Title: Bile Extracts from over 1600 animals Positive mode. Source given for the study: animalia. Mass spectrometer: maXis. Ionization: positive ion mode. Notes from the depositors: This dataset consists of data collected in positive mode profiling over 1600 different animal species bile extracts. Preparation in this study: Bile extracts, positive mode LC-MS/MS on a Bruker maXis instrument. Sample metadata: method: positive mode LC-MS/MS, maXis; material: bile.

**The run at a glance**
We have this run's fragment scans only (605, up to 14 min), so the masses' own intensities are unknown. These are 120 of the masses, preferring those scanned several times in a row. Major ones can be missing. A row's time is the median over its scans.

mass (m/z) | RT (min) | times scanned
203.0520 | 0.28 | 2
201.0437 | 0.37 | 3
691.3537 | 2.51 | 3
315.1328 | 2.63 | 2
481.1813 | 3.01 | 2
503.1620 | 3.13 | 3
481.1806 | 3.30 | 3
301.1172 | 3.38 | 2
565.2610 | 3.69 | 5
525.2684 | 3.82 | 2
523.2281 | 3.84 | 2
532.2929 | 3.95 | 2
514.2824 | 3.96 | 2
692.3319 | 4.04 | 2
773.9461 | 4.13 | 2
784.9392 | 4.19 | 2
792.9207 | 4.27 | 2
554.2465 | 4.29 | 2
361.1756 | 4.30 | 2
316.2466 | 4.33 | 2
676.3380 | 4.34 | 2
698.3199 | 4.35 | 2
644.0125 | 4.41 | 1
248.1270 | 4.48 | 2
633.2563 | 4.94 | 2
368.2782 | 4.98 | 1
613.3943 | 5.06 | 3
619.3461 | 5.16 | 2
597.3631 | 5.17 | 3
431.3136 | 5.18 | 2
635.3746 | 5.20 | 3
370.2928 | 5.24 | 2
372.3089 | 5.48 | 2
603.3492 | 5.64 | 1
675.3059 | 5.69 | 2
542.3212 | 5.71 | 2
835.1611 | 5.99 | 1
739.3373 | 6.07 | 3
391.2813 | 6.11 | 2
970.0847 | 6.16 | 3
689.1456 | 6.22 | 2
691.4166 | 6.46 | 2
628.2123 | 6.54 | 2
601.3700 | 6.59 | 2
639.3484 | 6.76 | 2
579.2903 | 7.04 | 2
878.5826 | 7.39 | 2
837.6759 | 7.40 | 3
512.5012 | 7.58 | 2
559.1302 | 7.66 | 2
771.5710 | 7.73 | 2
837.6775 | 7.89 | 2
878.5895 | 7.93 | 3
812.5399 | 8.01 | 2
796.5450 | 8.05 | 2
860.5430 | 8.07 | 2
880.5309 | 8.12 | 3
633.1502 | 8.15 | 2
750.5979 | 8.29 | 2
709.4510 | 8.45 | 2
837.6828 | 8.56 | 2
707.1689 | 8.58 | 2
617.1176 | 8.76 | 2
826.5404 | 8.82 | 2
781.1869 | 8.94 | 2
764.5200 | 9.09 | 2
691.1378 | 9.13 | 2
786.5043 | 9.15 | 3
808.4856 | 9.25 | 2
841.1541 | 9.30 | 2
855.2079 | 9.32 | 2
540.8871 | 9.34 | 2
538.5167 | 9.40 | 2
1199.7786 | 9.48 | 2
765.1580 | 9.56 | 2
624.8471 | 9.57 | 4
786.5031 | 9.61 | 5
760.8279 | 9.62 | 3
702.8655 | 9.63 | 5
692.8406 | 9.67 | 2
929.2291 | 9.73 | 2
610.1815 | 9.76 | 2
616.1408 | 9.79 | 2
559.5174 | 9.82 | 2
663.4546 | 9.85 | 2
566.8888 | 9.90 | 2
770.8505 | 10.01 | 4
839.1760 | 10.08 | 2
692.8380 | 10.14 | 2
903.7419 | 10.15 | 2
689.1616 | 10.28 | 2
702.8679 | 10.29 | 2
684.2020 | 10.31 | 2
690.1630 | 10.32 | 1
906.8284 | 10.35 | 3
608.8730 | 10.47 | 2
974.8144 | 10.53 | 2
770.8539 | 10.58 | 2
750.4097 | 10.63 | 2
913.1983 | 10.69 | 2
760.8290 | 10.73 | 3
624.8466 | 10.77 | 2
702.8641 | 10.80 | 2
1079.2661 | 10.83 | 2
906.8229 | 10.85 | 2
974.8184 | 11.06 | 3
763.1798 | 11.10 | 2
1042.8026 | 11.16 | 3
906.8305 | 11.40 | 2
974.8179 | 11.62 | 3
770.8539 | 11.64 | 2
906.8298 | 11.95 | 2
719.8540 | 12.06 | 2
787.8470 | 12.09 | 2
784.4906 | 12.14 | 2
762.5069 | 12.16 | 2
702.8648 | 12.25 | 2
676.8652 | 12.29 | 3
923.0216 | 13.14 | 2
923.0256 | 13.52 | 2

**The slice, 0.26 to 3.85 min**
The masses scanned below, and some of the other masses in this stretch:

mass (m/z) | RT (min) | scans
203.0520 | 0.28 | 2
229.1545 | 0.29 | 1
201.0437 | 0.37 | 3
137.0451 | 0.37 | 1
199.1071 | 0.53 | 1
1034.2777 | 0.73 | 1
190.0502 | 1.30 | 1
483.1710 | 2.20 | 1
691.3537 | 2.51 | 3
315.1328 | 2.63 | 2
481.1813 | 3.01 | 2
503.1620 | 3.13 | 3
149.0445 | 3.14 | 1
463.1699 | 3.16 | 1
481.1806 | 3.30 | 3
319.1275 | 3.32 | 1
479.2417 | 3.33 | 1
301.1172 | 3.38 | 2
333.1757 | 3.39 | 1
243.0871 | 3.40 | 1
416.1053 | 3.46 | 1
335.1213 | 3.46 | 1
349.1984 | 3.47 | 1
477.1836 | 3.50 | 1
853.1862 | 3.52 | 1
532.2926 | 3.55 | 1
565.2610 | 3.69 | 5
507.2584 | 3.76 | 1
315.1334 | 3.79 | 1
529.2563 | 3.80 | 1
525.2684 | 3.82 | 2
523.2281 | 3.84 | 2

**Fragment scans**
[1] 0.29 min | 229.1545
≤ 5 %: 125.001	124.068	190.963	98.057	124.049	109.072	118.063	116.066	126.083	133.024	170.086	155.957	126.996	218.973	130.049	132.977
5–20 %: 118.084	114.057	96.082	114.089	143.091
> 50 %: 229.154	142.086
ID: Tentatively Tmap, CC(C(=O)N1CCCC1C(=O)[O-])[N+](C)(C)C (C11H20N2O3, [M+H]+). A better scan would help confirm this.
Structure candidates for C11H20N2O3 [M+H]+, most likely first: Tmap, CC(C(=O)N1CCCC1C(=O)[O-])[N+](C)(C)C: 0.67 | other: 0.33
Assigned peaks: 142.086 = C7H12NO2+ | 229.154 = C11H21N2O3+ precursor

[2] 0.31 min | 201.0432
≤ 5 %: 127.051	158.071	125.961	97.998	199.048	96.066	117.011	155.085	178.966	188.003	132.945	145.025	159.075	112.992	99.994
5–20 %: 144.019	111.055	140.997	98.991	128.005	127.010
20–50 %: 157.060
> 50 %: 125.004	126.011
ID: C6H9N4O2S+; most likely C6H8N4O2S as [M+H]+. No structure assigned. A better scan would help confirm this.
Structure candidates for C6H8N4O2S [M+H]+, most likely first: 2-(2-amino-1,3-thiazol-4-yl)-2-methoxyiminoacetamide, CON=C(C(N)=O)c1csc(N)n1: 0.45 | other: 0.55
Assigned peaks: 111.055 = C5H7N2O+ | 125.004 = C4H3N3S+• | 126.011 = C4H4N3S+ | 127.051 = C5H7N2O2+

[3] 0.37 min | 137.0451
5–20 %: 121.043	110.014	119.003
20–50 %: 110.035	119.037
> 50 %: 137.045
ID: [M+H]+ of C5H4N4O; probably Allopurinol, Oc1ncnc2n[nH]cc12 or a near isomer.

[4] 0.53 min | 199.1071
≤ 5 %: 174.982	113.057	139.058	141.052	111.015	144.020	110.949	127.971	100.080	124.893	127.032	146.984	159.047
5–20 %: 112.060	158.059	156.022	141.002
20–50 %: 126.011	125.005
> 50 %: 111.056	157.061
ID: C9H15N2O3+; most likely C9H14N2O3 as [M+H]+. No structure assigned.
Assigned peaks: 111.056 = C5H7N2O+ | 157.061 = C6H9N2O3+

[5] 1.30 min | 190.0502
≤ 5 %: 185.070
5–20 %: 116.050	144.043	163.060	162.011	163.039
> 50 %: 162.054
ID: [M+H]+ of C10H7NO3, probably Kynurenic acid, O=C(O)c1cc(=O)c2ccccc2[nH]1. Class: Quinolines and derivatives.
Structure candidates for C10H7NO3 [M+H]+, most likely first: Kynurenic acid, O=C(O)c1cc(=O)c2ccccc2[nH]1: 0.79 | 8-hydroxy-2-quinolinecarboxylic acid, O=C(O)c1ccc2cccc(O)c2n1: 0.05 | other: 0.16
Assigned peaks: 116.050 = C8H6N+ | 162.054 = C9H8NO2+ | 163.039 = C9H7O3+

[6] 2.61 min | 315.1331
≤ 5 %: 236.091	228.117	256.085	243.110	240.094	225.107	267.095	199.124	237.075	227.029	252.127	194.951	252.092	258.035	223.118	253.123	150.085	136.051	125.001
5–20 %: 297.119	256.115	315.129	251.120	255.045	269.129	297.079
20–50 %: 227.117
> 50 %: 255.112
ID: C17H19N2O4+; most likely C17H18N2O4 as [M+H]+. No structure assigned. A better scan would help confirm this.
Structure candidates for C17H18N2O4 [M+H]+, most likely first: DMCM, CCc1c(C(=O)OC)ncc2[nH]c3cc(OC)c(OC)cc3c12: 0.11 | CC(=O)OC1CCn2c3c(c(C)c21)C(=O)C(N1CC1)=C(C)C3=O: 0.06 | other: 0.83
Assigned peaks: 227.117 = C14H15N2O+ | 236.091 = C12H14NO4+ | 255.112 = C15H15N2O2+ | 269.129 = C16H17N2O2+

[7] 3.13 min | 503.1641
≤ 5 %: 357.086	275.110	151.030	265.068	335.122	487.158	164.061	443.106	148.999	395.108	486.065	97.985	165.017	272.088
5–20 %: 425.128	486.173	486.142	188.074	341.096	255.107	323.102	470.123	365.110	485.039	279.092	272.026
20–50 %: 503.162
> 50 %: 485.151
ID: Best ion formula, uncertain: C22H28N2NaO10+. Another ion of the same compound would help confirm this.
Assigned peaks: 97.985 = CHNNaO3+ | 165.017 = C8H5O4+ | 255.107 = C9H19O8+ | 265.068 = C11H14NaO6+ | 272.088 = C13H15NNaO4+ | 275.110 = C10H20NaO7+ | 425.128 = C17H24NNaO10+• | 443.106 = C19H20N2NaO9+ | 485.151 = C22H26N2NaO9+ | 503.162 = C22H28N2NaO10+ precursor

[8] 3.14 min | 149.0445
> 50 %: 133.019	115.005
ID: Best ion formula, uncertain: C5H9O5+. A better scan would help confirm this. Some main peaks are unassigned, so the spectrum may be mixed.

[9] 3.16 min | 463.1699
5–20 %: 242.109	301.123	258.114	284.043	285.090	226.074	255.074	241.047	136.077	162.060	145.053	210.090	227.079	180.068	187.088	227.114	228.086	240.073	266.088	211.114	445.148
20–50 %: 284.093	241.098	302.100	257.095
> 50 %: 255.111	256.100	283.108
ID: Best ion formula, uncertain: C22H27N2O9+.
Assigned peaks: 210.090 = C14H12NO+ | 226.074 = C13H10N2O2+• | 228.086 = C10H14NO5+ | 241.098 = C14H13N2O2+ | 255.111 = C15H15N2O2+ | 256.100 = C8H18NO8+ | 257.095 = C19H13O+ | 283.108 = C16H15N2O3+ | 284.043 = C14H8N2O5+• | 284.093 = C19H12N2O+•

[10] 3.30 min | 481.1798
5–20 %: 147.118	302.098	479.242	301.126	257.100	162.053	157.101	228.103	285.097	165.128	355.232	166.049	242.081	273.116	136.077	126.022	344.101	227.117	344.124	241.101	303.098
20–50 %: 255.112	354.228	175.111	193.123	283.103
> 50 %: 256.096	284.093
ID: Best ion formula, uncertain: C22H29N2O10+. A better scan would help confirm this.
Assigned peaks: 157.101 = C12H13+ | 166.049 = C8H8NO3+ | 175.111 = C12H15O+ | 227.117 = C14H15N2O+ | 228.103 = C14H14NO2+ | 241.101 = C19H13+ | 242.081 = C14H12NO3+ | 255.112 = C15H15N2O2+ | 256.096 = C15H14NO3+ | 273.116 = C9H21O9+ | 283.103 = C10H19O9+ | 284.093 = C16H14NO4+ | 301.126 = C14H21O7+ | 302.098 = C13H18O8+• | 303.098 = C15H15N2O5+

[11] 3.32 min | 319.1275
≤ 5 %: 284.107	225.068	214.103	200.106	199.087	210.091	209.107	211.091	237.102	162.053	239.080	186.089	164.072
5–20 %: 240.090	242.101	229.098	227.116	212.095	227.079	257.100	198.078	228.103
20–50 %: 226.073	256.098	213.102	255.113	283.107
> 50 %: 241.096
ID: C16H19N2O5+; most likely C16H18N2O5 as [M+H]+. No structure assigned.
Structure candidates for C16H18N2O5 [M+H]+, most likely first: C=CC1=C(C)C(O)(C=C2NC(=O)C(CCC(=O)O)=C2C)NC1=O: 0.10 | C=CC1=C(C)C(=O)NC1(O)C=C1NC(=O)C(CCC(=O)O)=C1C: 0.08 | C=CC1=C(C)C(=O)NC1=CC1(O)NC(=O)C(CCC(=O)O)=C1C: 0.05 | other: 0.77
Assigned peaks: 212.095 = C13H12N2O+• | 213.102 = C13H13N2O+ | 226.073 = C13H10N2O2+• | 229.098 = C13H13N2O2+ | 240.090 = C14H12N2O2+• | 241.096 = C14H13N2O2+ | 255.113 = C15H15N2O2+ | 256.098 = C15H14NO3+ | 283.107 = C16H15N2O3+

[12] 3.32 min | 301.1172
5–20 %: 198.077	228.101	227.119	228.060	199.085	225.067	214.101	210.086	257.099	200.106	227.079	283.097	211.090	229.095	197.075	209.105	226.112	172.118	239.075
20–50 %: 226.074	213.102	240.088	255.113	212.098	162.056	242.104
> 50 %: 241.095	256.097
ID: Appears at about the same time as scan 11, and together they fit one molecule, C16H18N2O5, as [M+H]+ there and [M+H-H2O]+ here. That would make the ion C16H17N2O4+.
Assigned peaks: 198.077 = C12H10N2O+• | 199.085 = C9H13NO4+• | 200.106 = C13H14NO+ | 213.102 = C13H13N2O+ | 225.067 = C13H9N2O2+ | 226.074 = C13H10N2O2+• | 227.119 = C14H15N2O+ | 228.101 = C14H14NO2+ | 240.088 = C14H12N2O2+• | 242.104 = C14H14N2O2+• | 255.113 = C15H15N2O2+ | 256.097 = C15H14NO3+

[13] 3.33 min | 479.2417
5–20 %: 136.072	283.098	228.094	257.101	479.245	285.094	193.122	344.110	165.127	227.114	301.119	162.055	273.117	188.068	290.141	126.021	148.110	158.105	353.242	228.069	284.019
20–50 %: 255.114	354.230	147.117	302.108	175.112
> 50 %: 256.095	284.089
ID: Low-mass fragments fit 165.127 C11H17O+, 147.117 C11H15+. No confident formula. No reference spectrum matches.

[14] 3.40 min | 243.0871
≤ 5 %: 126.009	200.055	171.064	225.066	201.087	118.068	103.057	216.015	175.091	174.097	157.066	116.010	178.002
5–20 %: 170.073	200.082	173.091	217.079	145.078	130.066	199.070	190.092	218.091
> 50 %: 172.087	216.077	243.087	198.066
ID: [M+H]+, C12H10N4O2, Cc1cc2nc3[nH]c(=O)[nH]c(=O)c3nc2cc1C, lumichrome [level 2]. Class: Organoheterocyclic compounds / Pteridines and derivatives.
Assigned peaks: 130.066 = C9H8N+ | 172.087 = C10H10N3+ | 198.066 = C11H8N3O+ | 200.082 = C11H10N3O+ | 216.077 = C11H10N3O2+ | 243.087 = C12H11N4O2+ precursor

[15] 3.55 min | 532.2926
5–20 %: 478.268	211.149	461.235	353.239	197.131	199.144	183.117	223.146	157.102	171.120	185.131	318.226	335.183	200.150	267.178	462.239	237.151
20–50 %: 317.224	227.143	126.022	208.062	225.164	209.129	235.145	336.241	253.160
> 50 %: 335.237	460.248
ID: C26H46NO8S+; most likely C26H45NO8S as [M+H]+. No structure assigned. Class: Steroids and steroid derivatives.
Structure candidates for C26H45NO8S [M+H]+, most likely first: CC(CCC(=O)NCCS(=O)(=O)O)C1CCC2(O)C3C(O)CC4CC(O)CC(O)C4(C)C3CCC12C: 0.04 | CC(CCC(=O)NCCS(=O)(=O)O)C1CCC2C3C(O)C(O)C4CC(O)CCC4(C)C3CC(O)C12C (in silico): 0.03 | CC(CCC(=O)NCCS(=O)(=O)O)C1CCC2C3C(O)CC4CC(O)CC(O)C4(C)C3CC(O)C12C (in silico): 0.03 | other: 0.90
Assigned peaks: 126.022 = C2H8NO3S+ | 157.102 = C12H13+ | 171.120 = C10H19S+ | 183.117 = C14H15+ | 185.131 = C14H17+ | 223.146 = C17H19+ | 225.164 = C17H21+ | 227.143 = C16H19O+ | 237.151 = C11H25O3S+ | 253.160 = C15H25OS+ | 317.224 = C24H29+ | 335.183 = C19H27O5+ | 335.237 = C24H31O+ | 461.235 = C26H37O5S+

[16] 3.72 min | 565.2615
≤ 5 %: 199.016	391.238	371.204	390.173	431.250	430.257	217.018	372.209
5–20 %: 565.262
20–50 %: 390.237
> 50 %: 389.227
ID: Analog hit: Cholic acid glucuronide | CC(CCC(=O)O)C1CCC2C3C(O)CC4CC(OC5OC(C(=O)O)C(O)C(O)C5O)CCC4(C)C3CC(O)C12C | [M+Na]+ | delta -42.0470 | -C3H6. That gives C27H42O11 ([M+Na]+). Treat the relationship as a lead only.
Assigned peaks: 389.227 = C21H34NaO5+ | 390.237 = C21H35NaO5+• | 565.262 = C27H42NaO11+ precursor

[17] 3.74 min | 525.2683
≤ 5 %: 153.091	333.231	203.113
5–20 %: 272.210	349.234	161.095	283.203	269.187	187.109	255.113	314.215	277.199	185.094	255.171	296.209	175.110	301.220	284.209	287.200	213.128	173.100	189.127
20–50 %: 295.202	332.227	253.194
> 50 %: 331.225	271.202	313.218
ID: Best ion formula, uncertain: C27H41O10+. A better scan would help confirm this.

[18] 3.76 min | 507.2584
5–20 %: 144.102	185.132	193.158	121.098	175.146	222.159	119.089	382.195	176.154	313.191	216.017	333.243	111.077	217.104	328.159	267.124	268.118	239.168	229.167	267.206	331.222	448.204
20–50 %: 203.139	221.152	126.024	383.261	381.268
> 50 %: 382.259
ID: Best ion formula, uncertain: C27H39O9+. A better scan would help confirm this. Some main peaks are unassigned, so the spectrum may be mixed.

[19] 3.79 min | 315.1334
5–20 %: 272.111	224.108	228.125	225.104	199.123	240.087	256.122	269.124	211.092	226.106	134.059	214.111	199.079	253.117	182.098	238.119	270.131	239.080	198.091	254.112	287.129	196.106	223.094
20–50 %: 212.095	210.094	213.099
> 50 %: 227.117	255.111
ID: C17H19N2O4+; most likely C17H18N2O4 as [M+H]+. No structure assigned.
Assigned peaks: 134.059 = C8H8NO+ | 198.091 = C13H12NO+ | 199.123 = C13H15N2+ | 212.095 = C13H12N2O+• | 213.099 = C10H15NO4+• | 226.106 = C11H16NO4+ | 227.117 = C14H15N2O+ | 228.125 = C14H16N2O+• | 239.080 = C14H11N2O2+ | 255.111 = C15H15N2O2+

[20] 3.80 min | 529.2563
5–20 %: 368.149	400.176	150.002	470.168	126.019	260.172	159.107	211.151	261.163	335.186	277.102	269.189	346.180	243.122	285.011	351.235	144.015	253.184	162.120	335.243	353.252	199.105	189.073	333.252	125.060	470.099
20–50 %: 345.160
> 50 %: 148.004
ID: Low-mass fragments fit 125.060 C7H9O2+. No confident formula. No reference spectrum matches.

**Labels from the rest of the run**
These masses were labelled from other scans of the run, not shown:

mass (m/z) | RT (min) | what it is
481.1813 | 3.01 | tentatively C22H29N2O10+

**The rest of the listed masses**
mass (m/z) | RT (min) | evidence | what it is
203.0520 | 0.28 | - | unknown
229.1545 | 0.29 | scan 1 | tentatively Tmap, C11H20N2O3 [M+H]+
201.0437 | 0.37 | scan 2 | probably C6H8N4O2S [M+H]+
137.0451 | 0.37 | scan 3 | likely Allopurinol or an isomer, C5H4N4O [M+H]+
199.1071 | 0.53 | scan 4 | probably C9H14N2O3 [M+H]+
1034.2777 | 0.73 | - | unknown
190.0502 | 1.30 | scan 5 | likely Kynurenic acid, C10H7NO3 [M+H]+
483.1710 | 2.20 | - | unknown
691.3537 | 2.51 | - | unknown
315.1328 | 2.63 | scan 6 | probably C17H18N2O4 [M+H]+
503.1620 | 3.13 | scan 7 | tentatively C22H28N2NaO10+
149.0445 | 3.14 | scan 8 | tentatively C5H9O5+ (the spectrum may be mixed)
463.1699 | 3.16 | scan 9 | tentatively C22H27N2O9+
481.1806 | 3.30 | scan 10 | tentatively C22H29N2O10+
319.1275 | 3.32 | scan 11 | probably C16H18N2O5 [M+H]+
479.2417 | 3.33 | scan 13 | unknown
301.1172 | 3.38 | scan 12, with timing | probably [M+H-H2O]+ of the molecule that gives 319.1275 (C16H18N2O5)
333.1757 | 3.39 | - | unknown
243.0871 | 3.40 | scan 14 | putatively lumichrome, C12H10N4O2 [M+H]+
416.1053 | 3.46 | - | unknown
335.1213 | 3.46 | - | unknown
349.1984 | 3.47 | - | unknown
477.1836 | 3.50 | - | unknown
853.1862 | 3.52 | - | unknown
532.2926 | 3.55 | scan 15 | probably C26H45NO8S [M+H]+
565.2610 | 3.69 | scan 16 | probably C27H42O11 [M+Na]+
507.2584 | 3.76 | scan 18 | tentatively C27H39O9+ (the spectrum may be mixed)
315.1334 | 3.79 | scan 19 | probably C17H18N2O4 [M+H]+
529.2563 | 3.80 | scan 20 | unknown
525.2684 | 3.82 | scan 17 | tentatively C27H41O10+
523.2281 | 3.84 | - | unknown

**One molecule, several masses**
- At 3.32 min, 2 masses probably come from one molecule, C16H18N2O5: 319.1275 [M+H]+ and 301.1172 [M+H-H2O]+.